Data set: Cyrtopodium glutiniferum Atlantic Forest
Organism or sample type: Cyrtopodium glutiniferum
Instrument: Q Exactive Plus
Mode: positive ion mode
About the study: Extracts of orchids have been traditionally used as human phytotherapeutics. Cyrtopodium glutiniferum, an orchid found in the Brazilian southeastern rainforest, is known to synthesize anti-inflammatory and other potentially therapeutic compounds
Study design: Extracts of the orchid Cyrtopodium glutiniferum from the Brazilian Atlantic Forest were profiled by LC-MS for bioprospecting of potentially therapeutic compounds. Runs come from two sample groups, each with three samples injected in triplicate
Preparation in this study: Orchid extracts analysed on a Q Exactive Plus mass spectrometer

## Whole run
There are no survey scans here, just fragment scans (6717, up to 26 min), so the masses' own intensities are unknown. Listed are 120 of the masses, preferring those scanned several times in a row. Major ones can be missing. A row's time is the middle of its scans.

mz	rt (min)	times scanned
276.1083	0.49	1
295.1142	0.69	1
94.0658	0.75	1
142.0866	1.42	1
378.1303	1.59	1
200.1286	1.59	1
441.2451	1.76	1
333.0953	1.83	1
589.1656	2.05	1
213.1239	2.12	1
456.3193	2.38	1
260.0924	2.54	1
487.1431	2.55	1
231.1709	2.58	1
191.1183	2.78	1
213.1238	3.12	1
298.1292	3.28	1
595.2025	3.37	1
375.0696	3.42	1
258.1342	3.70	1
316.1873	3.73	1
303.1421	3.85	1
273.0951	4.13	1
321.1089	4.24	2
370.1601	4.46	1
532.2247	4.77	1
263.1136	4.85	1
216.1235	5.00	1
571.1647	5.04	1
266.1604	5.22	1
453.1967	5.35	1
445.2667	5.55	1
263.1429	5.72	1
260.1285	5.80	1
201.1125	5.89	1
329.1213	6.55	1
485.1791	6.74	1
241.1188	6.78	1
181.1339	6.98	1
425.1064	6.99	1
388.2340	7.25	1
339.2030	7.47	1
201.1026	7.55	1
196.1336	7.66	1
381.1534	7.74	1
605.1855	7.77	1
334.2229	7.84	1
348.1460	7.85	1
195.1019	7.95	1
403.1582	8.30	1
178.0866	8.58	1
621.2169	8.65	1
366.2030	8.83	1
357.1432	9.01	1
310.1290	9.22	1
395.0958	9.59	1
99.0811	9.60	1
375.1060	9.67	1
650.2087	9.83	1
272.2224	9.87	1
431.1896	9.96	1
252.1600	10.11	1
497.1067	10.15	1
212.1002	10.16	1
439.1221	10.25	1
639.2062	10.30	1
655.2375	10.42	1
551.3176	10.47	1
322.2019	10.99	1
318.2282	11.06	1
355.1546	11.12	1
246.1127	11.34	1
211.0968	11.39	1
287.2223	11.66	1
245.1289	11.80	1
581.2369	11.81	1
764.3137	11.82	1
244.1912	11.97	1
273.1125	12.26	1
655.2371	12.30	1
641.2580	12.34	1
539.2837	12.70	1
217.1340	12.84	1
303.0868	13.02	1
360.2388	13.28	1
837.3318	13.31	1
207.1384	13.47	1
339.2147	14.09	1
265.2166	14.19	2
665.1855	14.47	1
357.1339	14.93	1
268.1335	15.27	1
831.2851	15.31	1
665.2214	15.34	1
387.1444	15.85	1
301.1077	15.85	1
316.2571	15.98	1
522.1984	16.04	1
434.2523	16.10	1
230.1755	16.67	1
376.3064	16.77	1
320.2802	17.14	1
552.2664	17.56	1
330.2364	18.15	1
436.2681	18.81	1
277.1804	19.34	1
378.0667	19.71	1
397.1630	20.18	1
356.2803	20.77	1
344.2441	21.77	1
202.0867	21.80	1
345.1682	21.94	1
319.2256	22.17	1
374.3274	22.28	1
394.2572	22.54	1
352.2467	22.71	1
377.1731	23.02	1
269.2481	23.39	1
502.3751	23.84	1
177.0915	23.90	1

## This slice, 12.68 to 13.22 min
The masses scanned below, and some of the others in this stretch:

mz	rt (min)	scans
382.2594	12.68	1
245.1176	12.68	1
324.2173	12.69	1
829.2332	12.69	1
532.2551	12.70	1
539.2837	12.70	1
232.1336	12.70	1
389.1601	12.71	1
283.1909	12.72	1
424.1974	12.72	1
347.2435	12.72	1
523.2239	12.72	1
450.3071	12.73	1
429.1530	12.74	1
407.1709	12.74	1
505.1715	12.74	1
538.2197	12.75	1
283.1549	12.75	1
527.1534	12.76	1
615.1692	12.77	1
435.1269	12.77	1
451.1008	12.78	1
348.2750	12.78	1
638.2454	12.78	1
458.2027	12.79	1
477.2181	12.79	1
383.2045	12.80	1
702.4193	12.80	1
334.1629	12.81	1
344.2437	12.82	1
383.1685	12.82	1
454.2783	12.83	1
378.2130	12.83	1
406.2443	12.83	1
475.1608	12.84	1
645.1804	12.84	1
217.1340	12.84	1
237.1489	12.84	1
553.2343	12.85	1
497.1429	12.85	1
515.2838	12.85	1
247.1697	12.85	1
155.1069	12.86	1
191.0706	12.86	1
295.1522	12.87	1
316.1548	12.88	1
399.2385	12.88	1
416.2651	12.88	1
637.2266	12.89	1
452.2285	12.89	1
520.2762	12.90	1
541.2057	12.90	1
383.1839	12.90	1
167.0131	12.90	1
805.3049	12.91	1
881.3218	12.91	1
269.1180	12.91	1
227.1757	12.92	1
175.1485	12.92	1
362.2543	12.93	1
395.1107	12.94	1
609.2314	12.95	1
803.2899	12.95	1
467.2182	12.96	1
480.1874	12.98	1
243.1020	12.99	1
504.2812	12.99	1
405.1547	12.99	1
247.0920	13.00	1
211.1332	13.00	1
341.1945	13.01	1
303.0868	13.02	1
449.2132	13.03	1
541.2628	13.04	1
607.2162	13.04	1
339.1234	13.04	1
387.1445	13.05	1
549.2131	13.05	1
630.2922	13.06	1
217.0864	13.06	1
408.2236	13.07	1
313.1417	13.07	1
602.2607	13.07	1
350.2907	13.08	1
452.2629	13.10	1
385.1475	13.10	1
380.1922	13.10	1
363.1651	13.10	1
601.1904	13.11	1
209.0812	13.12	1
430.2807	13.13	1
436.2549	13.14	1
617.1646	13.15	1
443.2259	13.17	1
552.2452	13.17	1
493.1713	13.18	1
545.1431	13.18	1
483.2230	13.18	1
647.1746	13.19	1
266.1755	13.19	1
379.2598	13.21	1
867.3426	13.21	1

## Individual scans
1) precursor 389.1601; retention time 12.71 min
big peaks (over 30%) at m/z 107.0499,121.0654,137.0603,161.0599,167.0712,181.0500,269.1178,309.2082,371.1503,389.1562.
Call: Mass differences fit H2O to 371.1503. Small ions: 167.0712 C9H11O3+, 121.0654 C8H9O+, 107.0499 C7H7O+.

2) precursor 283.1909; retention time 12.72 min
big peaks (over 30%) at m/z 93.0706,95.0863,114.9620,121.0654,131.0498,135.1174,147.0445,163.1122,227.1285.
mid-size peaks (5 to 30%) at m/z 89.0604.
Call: Ion C16H27O4+, likely [M+H]+ of C16H26O4; structure open. (p = 0.94).
Assigned peaks: 93.0706 = C7H9+; 95.0863 = C7H11+; 121.0654 = C8H9O+; 131.0498 = C9H7O+; 135.1174 = C10H15+; 147.0445 = C9H7O2+; 163.1122 = C11H15O+; 227.1285 = C12H19O4+ loss of C4H8

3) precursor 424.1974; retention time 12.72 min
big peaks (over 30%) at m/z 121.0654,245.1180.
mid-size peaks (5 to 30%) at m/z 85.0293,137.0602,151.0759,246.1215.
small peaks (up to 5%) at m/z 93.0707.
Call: Ion C21H30NO8+, likely [M+NH4]+ of C21H26O8; structure open. (p = 0.99). Class: Stilbenes.
Assigned peaks: 85.0293 = C4H5O2+; 93.0707 = C7H9+; 121.0654 = C8H9O+; 137.0602 = C8H9O2+; 151.0759 = C9H11O2+; 245.1180 = C15H17O3+

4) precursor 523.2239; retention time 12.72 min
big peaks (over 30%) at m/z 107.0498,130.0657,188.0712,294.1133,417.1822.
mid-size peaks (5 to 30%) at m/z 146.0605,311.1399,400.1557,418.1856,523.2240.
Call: Ion C32H31N2O5+, likely [M+H]+ of C32H30N2O5; structure open. (p = 0.96). Class: Indoles and derivatives.
Assigned peaks: 107.0498 = C7H7O+; 130.0657 = C9H8N+; 146.0605 = C9H8NO+; 188.0712 = C11H10NO2+; 294.1133 = C18H16NO3+; 311.1399 = C18H19N2O3+; 400.1557 = C25H22NO4+; 417.1822 = C25H25N2O4+; 523.2240 = C32H31N2O5+ (precursor)

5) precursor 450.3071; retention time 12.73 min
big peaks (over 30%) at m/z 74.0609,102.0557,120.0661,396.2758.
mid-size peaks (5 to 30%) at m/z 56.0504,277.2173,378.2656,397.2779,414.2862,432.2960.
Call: Ion C22H44NO8+, likely [M+H]+ of C22H43NO8; structure open. (p = 0.78).
Ranked candidates for C22H43NO8 [M+H]+: CCCCCC(O)C(O)CC(O)C(O)CCCCCCCC(=O)NC(C(=O)O)C(C)O (in silico), p=0.12; none of these, p=0.88
Assigned peaks: 56.0504 = C3H6N+; 74.0609 = C3H8NO+; 102.0557 = C4H8NO2+; 120.0661 = C4H10NO3+; 378.2656 = C22H36NO4+; 396.2758 = C22H38NO5+ loss of 3 H2O; 414.2862 = C22H40NO6+ loss of 2 H2O

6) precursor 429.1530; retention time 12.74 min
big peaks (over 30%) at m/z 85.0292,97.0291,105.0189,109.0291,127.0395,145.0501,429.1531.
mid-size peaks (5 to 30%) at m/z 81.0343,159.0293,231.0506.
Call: Appears at about the same time as scan 3, and together they fit one molecule, C21H26O8, as [M+NH4]+ there and [M+Na]+ here. So this ion is probably C21H26NaO8+.
Assigned peaks: 81.0343 = C5H5O+; 85.0292 = C4H5O2+; 97.0291 = C5H5O2+; 105.0189 = C3H5O4+; 109.0291 = C6H5O2+; 127.0395 = C6H7O3+; 145.0501 = C6H9O4+; 159.0293 = C6H7O5+; 231.0506 = C9H11O7+; 429.1531 = C21H26NaO8+ (precursor)

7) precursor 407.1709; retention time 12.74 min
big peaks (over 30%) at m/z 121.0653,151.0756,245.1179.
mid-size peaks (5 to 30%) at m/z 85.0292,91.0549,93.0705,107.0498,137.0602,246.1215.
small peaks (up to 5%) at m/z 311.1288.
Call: Elutes with scan 3, and the two masses fit one molecule, C21H26O8, as [M+NH4]+ there and [M+H]+ here. That would make the ion C21H27O8+.
Assigned peaks: 85.0292 = C4H5O2+; 91.0549 = C7H7+; 93.0705 = C7H9+; 107.0498 = C7H7O+; 121.0653 = C8H9O+; 137.0602 = C8H9O2+; 151.0756 = C9H11O2+; 245.1179 = C15H17O3+; 311.1288 = C19H19O4+

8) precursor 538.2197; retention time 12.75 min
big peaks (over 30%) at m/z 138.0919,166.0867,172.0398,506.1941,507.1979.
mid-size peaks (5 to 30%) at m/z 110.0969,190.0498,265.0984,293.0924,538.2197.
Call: Ion C28H32N3O8+, likely [M+H]+ of C28H31N3O8; structure open. (p = 0.92).
Assigned peaks: 110.0969 = C7H12N+; 138.0919 = C8H12NO+; 166.0867 = C9H12NO2+; 172.0398 = C10H6NO2+; 265.0984 = C16H13N2O2+; 506.1941 = C27H28N3O7+ loss of CH4O; 538.2197 = C28H32N3O8+ (precursor)

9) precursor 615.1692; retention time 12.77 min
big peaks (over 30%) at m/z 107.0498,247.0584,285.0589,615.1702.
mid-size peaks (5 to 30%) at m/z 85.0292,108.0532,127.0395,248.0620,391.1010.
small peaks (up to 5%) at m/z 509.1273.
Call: Ion C28H32NaO14+, likely [M+Na]+ of C28H32O14; structure open. (p = 0.99).
Assigned peaks: 85.0292 = C4H5O2+; 107.0498 = C7H7O+; 127.0395 = C6H7O3+; 247.0584 = C11H12NaO5+; 285.0589 = C10H14NaO8+; 615.1702 = C28H32NaO14+ (precursor)

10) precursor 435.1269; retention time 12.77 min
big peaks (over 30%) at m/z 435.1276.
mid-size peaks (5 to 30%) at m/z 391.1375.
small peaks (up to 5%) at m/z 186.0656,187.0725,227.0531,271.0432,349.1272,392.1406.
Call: Ion C19H24NaO10+, likely [M+Na]+ of C19H24O10; structure open. (p = 0.97).
Ranked candidates for C19H24O10 [M+Na]+: C=CCc1ccc(OC2OC(COC(=O)CC(=O)O)C(O)C(O)C2O)c(OC)c1, p=0.45; none of these, p=0.55
Assigned peaks: 227.0531 = C8H12NaO6+; 271.0432 = C9H12NaO8+; 349.1272 = C16H22NaO7+ loss of C3H2O3; 391.1375 = C18H24NaO8+ loss of CO2; 435.1276 = C19H24NaO10+ (precursor)

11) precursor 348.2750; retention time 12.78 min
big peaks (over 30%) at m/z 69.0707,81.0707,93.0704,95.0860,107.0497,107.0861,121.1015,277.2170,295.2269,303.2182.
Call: The ion is C18H38NO5+. (p = 0.98).
Assigned peaks: 69.0707 = C5H9+; 81.0707 = C6H9+; 93.0704 = C7H9+; 95.0860 = C7H11+; 107.0497 = C7H7O+; 107.0861 = C8H11+; 121.1015 = C9H13+; 277.2170 = C18H29O2+; 303.2182 = C16H31O5+ loss of C2H7N

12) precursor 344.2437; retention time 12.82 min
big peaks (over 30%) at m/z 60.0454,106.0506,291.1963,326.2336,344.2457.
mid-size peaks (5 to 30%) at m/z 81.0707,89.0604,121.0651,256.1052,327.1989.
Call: Ion C18H34NO5+, likely [M+H]+ of C18H33NO5; structure open. (p = 0.83).
Assigned peaks: 60.0454 = C2H6NO+; 81.0707 = C6H9+; 106.0506 = C3H8NO3+; 121.0651 = C8H9O+; 291.1963 = C18H27O3+ loss of 2 H2O + NH3; 326.2336 = C18H32NO4+ loss of H2O; 344.2457 = C18H34NO5+ (precursor)

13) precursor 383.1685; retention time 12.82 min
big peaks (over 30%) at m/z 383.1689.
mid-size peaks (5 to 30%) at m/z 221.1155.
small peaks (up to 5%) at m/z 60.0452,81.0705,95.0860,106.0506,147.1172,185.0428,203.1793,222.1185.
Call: Ion C17H28NaO8+, likely [M+Na]+ of C17H28O8; structure open. (p = 0.97).
Assigned peaks: 81.0705 = C6H9+; 95.0860 = C7H11+; 147.1172 = C11H15+; 185.0428 = C6H10NaO5+; 221.1155 = C11H18NaO3+; 383.1689 = C17H28NaO8+ (precursor)

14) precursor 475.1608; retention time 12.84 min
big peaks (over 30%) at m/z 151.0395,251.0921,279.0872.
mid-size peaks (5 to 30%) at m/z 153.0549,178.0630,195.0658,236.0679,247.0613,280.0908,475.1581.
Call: Tentative composition C24H27O10+. (p = 0.82).
Assigned peaks: 151.0395 = C8H7O3+; 153.0549 = C8H9O3+; 178.0630 = C10H10O3+•; 195.0658 = C10H11O4+; 247.0613 = C13H11O5+; 251.0921 = C13H15O5+; 279.0872 = C14H15O6+; 475.1581 = C24H27O10+ (precursor)

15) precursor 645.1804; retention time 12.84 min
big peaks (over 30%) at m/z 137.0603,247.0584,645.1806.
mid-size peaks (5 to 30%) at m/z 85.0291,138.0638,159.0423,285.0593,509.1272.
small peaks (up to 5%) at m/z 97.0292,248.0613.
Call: Ion C29H34NaO15+, likely [M+Na]+ of C29H34O15; structure open. (p = 0.95).
Assigned peaks: 85.0291 = C4H5O2+; 97.0292 = C5H5O2+; 137.0603 = C8H9O2+; 159.0423 = C8H8NaO2+; 247.0584 = C11H12NaO5+; 285.0593 = C10H14NaO8+; 645.1806 = C29H34NaO15+ (precursor)

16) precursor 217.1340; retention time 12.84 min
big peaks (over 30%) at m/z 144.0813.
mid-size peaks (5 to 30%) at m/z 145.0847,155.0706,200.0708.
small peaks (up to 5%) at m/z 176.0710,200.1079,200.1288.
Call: [M+H]+ of C13H16N2O; probably C3:0 Tryptamine, CCC(=O)NCCc1c[nH]c2ccccc12 or a near isomer. (p = 0.76). Class: Indoles and derivatives.
Ranked candidates for C13H16N2O [M+H]+: C3:0 Tryptamine, CCC(=O)NCCc1c[nH]c2ccccc12, p=0.27; none of these, p=0.73
Assigned peaks: 144.0813 = C10H10N+ loss of C3H7NO; 200.1079 = C13H14NO+ loss of NH3

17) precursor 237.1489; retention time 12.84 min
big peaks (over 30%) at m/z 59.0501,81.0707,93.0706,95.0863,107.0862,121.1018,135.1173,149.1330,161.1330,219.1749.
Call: Level 3: related to FA 12:3, with +C2H2O (+42.0106 Da). So [M+H]+ of C14H20O3. The formula is firmer than the structure.
Assigned peaks: 81.0707 = C6H9+; 93.0706 = C7H9+; 95.0863 = C7H11+; 107.0862 = C8H11+; 121.1018 = C9H13+; 135.1173 = C10H15+; 149.1330 = C11H17+ loss of C3H4O3

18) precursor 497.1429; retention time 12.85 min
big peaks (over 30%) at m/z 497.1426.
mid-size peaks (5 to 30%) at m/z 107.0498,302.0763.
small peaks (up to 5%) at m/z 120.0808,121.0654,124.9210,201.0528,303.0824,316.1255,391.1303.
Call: Small ions: 121.0654 C8H9O+, 107.0498 C7H7O+.

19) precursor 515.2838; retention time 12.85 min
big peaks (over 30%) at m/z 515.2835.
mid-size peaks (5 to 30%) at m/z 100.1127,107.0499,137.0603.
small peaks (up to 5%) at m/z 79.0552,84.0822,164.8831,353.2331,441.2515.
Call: Tentative composition C24H44NaO10+. A better scan would help confirm this. (p = 0.84).
Assigned peaks: 79.0552 = C6H7+; 107.0499 = C7H7O+; 137.0603 = C8H9O2+; 441.2515 = C23H37O8+; 515.2835 = C24H44NaO10+ (precursor)

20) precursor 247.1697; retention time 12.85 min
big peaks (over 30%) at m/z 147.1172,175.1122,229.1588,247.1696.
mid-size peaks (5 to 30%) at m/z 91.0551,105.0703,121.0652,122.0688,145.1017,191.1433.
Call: Ion C16H23O2+, likely [M+H]+ of C16H22O2; structure open. (p = 0.75).
Assigned peaks: 91.0551 = C7H7+; 105.0703 = C8H9+; 121.0652 = C8H9O+; 145.1017 = C11H13+; 147.1172 = C11H15+; 175.1122 = C12H15O+ loss of C4H8O; 191.1433 = C13H19O+ loss of C3H4O; 247.1696 = C16H23O2+ (precursor)

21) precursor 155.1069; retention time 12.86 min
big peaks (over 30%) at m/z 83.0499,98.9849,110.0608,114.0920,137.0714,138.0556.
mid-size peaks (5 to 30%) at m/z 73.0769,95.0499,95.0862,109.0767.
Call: Mass differences fit C2H4O2 to 95.0862. Small ions: 114.0920 C6H12NO+, 110.0608 C6H8NO+, 109.0767 C6H9N2+, 95.0862 C7H11+, 95.0499 C6H7O+, 83.0499 C5H7O+.

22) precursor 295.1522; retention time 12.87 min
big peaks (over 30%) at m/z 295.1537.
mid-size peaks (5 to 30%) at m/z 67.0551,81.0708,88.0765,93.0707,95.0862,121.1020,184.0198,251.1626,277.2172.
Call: Tentative composition C14H24NaO5+. (p = 0.52).
Assigned peaks: 67.0551 = C5H7+; 81.0708 = C6H9+; 93.0707 = C7H9+; 95.0862 = C7H11+; 121.1020 = C9H13+; 251.1626 = C13H24NaO3+ loss of CO2; 295.1537 = C14H24NaO5+ (precursor)

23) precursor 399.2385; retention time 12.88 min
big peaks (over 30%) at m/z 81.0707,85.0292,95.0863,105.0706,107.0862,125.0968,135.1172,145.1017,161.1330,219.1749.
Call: Ion C21H35O7+, likely [M+H]+ of C21H34O7; structure open. (p = 0.84).
Assigned peaks: 81.0707 = C6H9+; 85.0292 = C4H5O2+; 95.0863 = C7H11+; 105.0706 = C8H9+; 107.0862 = C8H11+; 125.0968 = C8H13O+; 135.1172 = C10H15+; 145.1017 = C11H13+; 161.1330 = C12H17+; 219.1749 = C15H23O+

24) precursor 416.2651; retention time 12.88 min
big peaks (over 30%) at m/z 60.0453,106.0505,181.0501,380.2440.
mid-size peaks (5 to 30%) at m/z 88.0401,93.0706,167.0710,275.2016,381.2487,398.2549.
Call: Comes out with scan 23, and together they fit one molecule, C21H34O7, as [M+H]+ there and [M+NH4]+ here. So this ion is probably C21H38NO7+.
Assigned peaks: 60.0453 = C2H6NO+; 88.0401 = C3H6NO2+; 93.0706 = C7H9+; 106.0505 = C3H8NO3+; 167.0710 = C9H11O3+; 181.0501 = C9H9O4+; 275.2016 = C18H27O2+; 398.2549 = C21H36NO6+ loss of H2O

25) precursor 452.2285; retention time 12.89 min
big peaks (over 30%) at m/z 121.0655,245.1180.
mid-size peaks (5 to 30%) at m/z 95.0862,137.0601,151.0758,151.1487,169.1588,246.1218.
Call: Ion C23H34NO8+, likely [M+NH4]+ of C23H30O8; structure open. (p = 0.84).
Assigned peaks: 95.0862 = C7H11+; 121.0655 = C8H9O+; 137.0601 = C8H9O2+; 151.0758 = C9H11O2+; 151.1487 = C11H19+; 169.1588 = C11H21O+; 245.1180 = C15H17O3+

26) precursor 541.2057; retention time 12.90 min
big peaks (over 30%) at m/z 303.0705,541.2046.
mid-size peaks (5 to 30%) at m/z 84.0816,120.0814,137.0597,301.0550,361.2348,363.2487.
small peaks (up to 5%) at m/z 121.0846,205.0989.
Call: Small ions: 120.0814 C8H10N+, 84.0816 C5H10N+. Possible markers: 120.0814 (phenylalanine immonium), 84.0816 (lysine or pipecolate immonium).

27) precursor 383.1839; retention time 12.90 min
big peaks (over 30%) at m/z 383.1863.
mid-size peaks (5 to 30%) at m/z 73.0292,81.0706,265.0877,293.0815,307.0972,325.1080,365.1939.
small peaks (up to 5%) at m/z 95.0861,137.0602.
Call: Tentative composition C18H32KO6+. Another ion of the same compound would help confirm this.

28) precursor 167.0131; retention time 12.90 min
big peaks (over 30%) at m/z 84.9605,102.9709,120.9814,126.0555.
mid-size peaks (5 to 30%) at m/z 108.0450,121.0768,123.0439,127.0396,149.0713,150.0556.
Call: Likely calcium adduct ion: CaC5H7N2O2+. (p = 0.65)

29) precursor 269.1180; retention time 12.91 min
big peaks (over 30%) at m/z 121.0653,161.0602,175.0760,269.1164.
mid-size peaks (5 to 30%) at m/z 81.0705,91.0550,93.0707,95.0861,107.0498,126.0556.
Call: The ion is C17H17O3+. (p = 1.00).
Assigned peaks: 81.0705 = C6H9+; 91.0550 = C7H7+; 93.0707 = C7H9+; 95.0861 = C7H11+; 107.0498 = C7H7O+; 121.0653 = C8H9O+; 161.0602 = C10H9O2+; 175.0760 = C11H11O2+ loss of C6H6O; 269.1164 = C17H17O3+ (precursor)

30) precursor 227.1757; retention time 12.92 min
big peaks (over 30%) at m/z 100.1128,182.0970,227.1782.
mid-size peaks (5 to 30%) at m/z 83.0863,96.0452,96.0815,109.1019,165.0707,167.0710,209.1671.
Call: The ion is C12H23N2O2+. A better scan would help confirm this. (p = 0.94).
Assigned peaks: 83.0863 = C6H11+; 96.0452 = C5H6NO+; 96.0815 = C6H10N+; 100.1128 = C6H14N+; 109.1019 = C8H13+; 227.1782 = C12H23N2O2+ (precursor)

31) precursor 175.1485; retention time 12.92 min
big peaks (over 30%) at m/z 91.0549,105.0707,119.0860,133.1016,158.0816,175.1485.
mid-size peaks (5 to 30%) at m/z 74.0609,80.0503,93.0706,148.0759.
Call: Mass differences fit C3H6 to 133.1016, C4H8 to 119.0860. Small ions: 133.1016 C10H13+, 119.0860 C9H11+, 105.0707 C8H9+, 93.0706 C7H9+, 91.0549 C7H7+. Possible markers: 91.0549 (benzyl or tropylium).

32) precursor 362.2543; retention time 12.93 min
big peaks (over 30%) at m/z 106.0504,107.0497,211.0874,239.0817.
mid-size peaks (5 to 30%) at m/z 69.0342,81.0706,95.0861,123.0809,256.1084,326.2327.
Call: Tentative composition C18H36NO6+. (p = 0.84).
Assigned peaks: 69.0342 = C4H5O+; 81.0706 = C6H9+; 95.0861 = C7H11+; 106.0504 = C3H8NO3+; 107.0497 = C7H7O+; 123.0809 = C8H11O+

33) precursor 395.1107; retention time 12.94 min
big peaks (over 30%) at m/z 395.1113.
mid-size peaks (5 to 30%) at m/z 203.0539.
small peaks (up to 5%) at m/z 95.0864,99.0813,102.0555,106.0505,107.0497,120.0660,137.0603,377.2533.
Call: Tentative composition C20H20NaO7+. A better scan would help confirm this. (p = 0.71).
Assigned peaks: 95.0864 = C7H11+; 99.0813 = C6H11O+; 107.0497 = C7H7O+; 137.0603 = C8H9O2+; 203.0539 = C6H12NaO6+; 395.1113 = C20H20NaO7+ (precursor)

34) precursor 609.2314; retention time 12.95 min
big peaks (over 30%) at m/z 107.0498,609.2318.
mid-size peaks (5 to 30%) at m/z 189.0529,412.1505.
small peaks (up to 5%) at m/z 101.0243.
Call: Ion C31H38NaO11+, likely [M+Na]+ of C31H38O11; structure open. (p = 0.96).
Assigned peaks: 101.0243 = C4H5O3+; 107.0498 = C7H7O+; 189.0529 = C9H10NaO3+; 609.2318 = C31H38NaO11+ (precursor)

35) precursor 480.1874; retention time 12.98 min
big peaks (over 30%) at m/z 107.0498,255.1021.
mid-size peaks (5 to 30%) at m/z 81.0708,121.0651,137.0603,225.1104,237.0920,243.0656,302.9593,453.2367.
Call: Small ions: 121.0651 C8H9O+, 107.0498 C7H7O+, 81.0708 C6H9+.

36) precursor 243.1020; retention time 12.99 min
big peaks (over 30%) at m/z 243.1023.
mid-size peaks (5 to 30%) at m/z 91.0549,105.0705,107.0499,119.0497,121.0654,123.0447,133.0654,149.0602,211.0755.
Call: The ion is C15H15O3+. (p = 1.00). Class: Stilbenes.
Assigned peaks: 91.0549 = C7H7+; 105.0705 = C8H9+; 107.0499 = C7H7O+; 119.0497 = C8H7O+; 121.0654 = C8H9O+; 123.0447 = C7H7O2+; 133.0654 = C9H9O+; 149.0602 = C9H9O2+ loss of C6H6O; 243.1023 = C15H15O3+ (precursor)

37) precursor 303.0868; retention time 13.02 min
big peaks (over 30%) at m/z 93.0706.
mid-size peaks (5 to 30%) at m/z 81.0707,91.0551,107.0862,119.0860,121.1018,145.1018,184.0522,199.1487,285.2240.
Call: Ion C16H15O6+, likely [M+H]+ of C16H14O6; structure open. (p = 0.96).
Assigned peaks: 81.0707 = C6H9+; 91.0551 = C7H7+; 93.0706 = C7H9+; 107.0862 = C8H11+; 119.0860 = C9H11+; 184.0522 = C12H8O2+•

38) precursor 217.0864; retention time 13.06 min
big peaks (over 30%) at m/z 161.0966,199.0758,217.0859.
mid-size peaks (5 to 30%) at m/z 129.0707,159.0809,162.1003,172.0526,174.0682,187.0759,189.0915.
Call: The ion is C13H13O3+. (p = 1.00).
Assigned peaks: 129.0707 = C10H9+ loss of C3H4O3; 159.0809 = C11H11O+ loss of C2H2O2; 161.0966 = C11H13O+ loss of C2O2; 172.0526 = C11H8O2+•; 174.0682 = C11H10O2+•; 187.0759 = C12H11O2+ loss of CH2O; 189.0915 = C12H13O2+ loss of CO; 199.0758 = C13H11O2+ loss of H2O; 217.0859 = C13H13O3+ (precursor)

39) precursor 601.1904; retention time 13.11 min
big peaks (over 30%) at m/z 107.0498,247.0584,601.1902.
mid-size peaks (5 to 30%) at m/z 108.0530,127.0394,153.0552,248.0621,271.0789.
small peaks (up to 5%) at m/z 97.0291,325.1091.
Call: Ion C28H34NaO13+, likely [M+Na]+ of C28H34O13; structure open. (p = 0.94). Class: Organooxygen compounds.
Assigned peaks: 97.0291 = C5H5O2+; 107.0498 = C7H7O+; 127.0394 = C6H7O3+; 153.0552 = C8H9O3+; 247.0584 = C11H12NaO5+; 325.1091 = C19H17O5+; 601.1902 = C28H34NaO13+ (precursor)

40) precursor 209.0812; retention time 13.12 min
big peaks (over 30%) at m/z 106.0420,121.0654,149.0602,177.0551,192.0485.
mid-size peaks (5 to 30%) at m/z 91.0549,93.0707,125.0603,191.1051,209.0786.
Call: The ion is C11H13O4+. (p = 1.00).
Assigned peaks: 91.0549 = C7H7+; 93.0707 = C7H9+; 106.0420 = C7H6O+•; 121.0654 = C8H9O+ loss of C3H4O3; 125.0603 = C7H9O2+ loss of C4H4O2; 149.0602 = C9H9O2+ loss of C2H4O2; 177.0551 = C10H9O3+ loss of CH4O

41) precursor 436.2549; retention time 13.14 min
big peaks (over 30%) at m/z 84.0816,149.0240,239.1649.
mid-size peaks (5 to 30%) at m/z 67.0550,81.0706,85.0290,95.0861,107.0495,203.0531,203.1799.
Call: Small ions: 107.0495 C7H7O+, 95.0861 C7H11+, 85.0290 C4H5O2+, 84.0816 C5H10N+, 81.0706 C6H9+, 67.0550 C5H7+. Possible markers: 84.0816 (lysine or pipecolate immonium).

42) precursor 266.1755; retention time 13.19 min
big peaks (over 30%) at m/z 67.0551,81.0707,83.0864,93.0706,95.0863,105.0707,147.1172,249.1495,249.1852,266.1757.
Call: The ion is C15H24NO3+. (p = 1.00).
Assigned peaks: 67.0551 = C5H7+; 81.0707 = C6H9+; 83.0864 = C6H11+; 93.0706 = C7H9+; 95.0863 = C7H11+; 105.0707 = C8H9+; 147.1172 = C11H15+; 249.1495 = C15H21O3+ loss of NH3; 266.1757 = C15H24NO3+ (precursor)

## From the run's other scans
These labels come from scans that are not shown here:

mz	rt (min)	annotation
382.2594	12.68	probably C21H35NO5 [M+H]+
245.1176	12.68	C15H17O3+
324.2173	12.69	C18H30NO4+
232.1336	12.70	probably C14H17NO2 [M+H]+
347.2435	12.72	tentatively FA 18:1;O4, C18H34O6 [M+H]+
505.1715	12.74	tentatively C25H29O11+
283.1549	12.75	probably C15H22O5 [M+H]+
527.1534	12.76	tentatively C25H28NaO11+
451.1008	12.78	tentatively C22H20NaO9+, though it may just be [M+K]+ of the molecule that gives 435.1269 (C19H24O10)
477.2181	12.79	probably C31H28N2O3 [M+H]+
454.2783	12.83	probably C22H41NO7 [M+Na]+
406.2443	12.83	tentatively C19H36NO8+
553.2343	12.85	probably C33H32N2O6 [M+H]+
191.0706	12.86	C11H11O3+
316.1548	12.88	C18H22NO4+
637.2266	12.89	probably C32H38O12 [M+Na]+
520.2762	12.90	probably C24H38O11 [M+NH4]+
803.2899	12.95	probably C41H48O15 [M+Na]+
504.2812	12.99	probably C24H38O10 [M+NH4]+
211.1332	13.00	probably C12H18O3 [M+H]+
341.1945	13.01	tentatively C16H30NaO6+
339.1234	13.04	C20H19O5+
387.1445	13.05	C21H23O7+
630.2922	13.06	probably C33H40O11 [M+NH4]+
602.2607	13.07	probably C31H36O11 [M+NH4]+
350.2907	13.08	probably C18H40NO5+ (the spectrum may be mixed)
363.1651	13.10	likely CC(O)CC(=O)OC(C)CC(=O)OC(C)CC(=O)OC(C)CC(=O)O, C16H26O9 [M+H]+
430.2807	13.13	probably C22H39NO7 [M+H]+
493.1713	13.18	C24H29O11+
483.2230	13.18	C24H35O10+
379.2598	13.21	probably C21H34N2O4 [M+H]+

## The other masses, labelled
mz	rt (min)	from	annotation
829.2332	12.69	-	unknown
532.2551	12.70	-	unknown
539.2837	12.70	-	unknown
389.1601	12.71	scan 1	unknown
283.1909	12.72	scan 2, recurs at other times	probably C16H26O4 [M+H]+ (perhaps background, or a peak's tail)
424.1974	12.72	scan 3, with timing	probably [M+NH4]+ of the molecule that gives 407.1709 (C21H26O8)
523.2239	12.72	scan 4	probably C32H30N2O5 [M+H]+
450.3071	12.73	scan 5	probably C22H43NO8 [M+H]+
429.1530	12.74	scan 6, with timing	probably [M+Na]+ of the molecule that gives 407.1709 (C21H26O8)
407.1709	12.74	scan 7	probably C21H26O8 [M+H]+
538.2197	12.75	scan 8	probably C28H31N3O8 [M+H]+
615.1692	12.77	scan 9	probably C28H32O14 [M+Na]+
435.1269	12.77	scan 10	probably C19H24O10 [M+Na]+
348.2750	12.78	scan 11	C18H38NO5+
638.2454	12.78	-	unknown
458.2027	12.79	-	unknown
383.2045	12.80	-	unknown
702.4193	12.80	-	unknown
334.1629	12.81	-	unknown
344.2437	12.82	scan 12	probably C18H33NO5 [M+H]+
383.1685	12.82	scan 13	probably C17H28O8 [M+Na]+
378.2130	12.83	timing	probably [M+NH4]+ of the molecule that gives 383.1685 (C17H28O8)
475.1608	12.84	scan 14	tentatively C24H27O10+
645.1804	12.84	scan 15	probably C29H34O15 [M+Na]+
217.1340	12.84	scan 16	likely C3:0 Tryptamine or an isomer, C13H16N2O [M+H]+
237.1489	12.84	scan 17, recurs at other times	probably C14H20O3 [M+H]+ (perhaps background, or a peak's tail)
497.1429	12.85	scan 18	unknown
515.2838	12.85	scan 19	tentatively C24H44NaO10+
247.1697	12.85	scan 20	probably C16H22O2 [M+H]+
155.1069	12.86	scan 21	unknown
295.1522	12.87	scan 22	tentatively C14H24NaO5+
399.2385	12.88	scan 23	probably C21H34O7 [M+H]+
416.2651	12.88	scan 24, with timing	probably [M+NH4]+ of the molecule that gives 399.2385 (C21H34O7)
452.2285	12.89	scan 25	probably C23H30O8 [M+NH4]+
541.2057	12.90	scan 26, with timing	probably [M+K]+ of the molecule that gives 520.2762 (C24H38O11)
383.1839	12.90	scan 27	tentatively C18H32KO6+
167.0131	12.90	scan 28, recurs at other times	probably a calcium adduct ion (perhaps background, or a peak's tail)
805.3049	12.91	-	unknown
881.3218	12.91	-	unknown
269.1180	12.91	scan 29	C17H17O3+
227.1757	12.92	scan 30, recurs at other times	probably C12H23N2O2+ (perhaps background, or a peak's tail)
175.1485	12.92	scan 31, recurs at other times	unknown (perhaps background, or a peak's tail)
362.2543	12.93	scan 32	tentatively C18H36NO6+
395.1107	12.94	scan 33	tentatively C20H20NaO7+
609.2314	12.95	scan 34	probably C31H38O11 [M+Na]+
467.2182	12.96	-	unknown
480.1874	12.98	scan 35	unknown
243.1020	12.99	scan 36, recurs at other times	C15H15O3+ (perhaps background, or a peak's tail)
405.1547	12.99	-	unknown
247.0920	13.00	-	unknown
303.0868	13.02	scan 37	probably C16H14O6 [M+H]+
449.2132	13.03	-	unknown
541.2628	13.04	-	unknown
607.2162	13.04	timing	probably [M+Na]+ of the molecule that gives 602.2607 (C31H36O11)
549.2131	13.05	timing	probably [M+H-2H2O]+ of the molecule that gives 602.2607 (C31H36O11)
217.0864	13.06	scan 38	C13H13O3+
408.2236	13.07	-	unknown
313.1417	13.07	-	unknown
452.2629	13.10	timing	probably [M+Na]+ of the molecule that gives 430.2807 (C22H39NO7)
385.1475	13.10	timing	probably [M+Na]+ of the molecule that gives 363.1651 (C16H26O9)
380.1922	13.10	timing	probably [M+NH4]+ of the molecule that gives 363.1651 (C16H26O9)
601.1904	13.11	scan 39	probably C28H34O13 [M+Na]+
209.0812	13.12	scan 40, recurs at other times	C11H13O4+ (perhaps background, or a peak's tail)
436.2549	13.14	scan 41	unknown
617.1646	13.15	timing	probably [M+K]+ of the molecule that gives 601.1904 (C28H34O13)
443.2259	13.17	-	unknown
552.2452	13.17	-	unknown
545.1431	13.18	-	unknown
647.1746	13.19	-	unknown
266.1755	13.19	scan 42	C15H24NO3+
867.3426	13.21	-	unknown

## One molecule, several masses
- At 12.74 min, 3 masses probably come from one molecule, C21H26O8: 407.1709 [M+H]+, 429.1530 [M+Na]+ and 424.1974 [M+NH4]+.
- At 12.82 min, 2 masses probably come from one molecule, C17H28O8: 383.1685 [M+Na]+ and 378.2130 [M+NH4]+.
- At 12.88 min, 2 masses probably come from one molecule, C21H34O7: 399.2385 [M+H]+ and 416.2651 [M+NH4]+.
- At 12.90 min, 2 masses probably come from one molecule, C24H38O11: 520.2762 [M+NH4]+ and 541.2057 [M+K]+.
- At 13.07 min, 3 masses probably come from one molecule, C31H36O11: 602.2607 [M+NH4]+, 607.2162 [M+Na]+ and 549.2131 [M+H-2H2O]+.
- At 13.10 min, 3 masses probably come from one molecule, likely CC(O)CC(=O)OC(C)CC(=O)OC(C)CC(=O)OC(C)CC(=O)O (C16H26O9): 363.1651 [M+H]+, 385.1475 [M+Na]+ and 380.1922 [M+NH4]+.
- At 13.11 min, 2 masses probably come from one molecule, C28H34O13: 601.1904 [M+Na]+ and 617.1646 [M+K]+.
- At 13.13 min, 2 masses probably come from one molecule, C22H39NO7: 430.2807 [M+H]+ and 452.2629 [M+Na]+.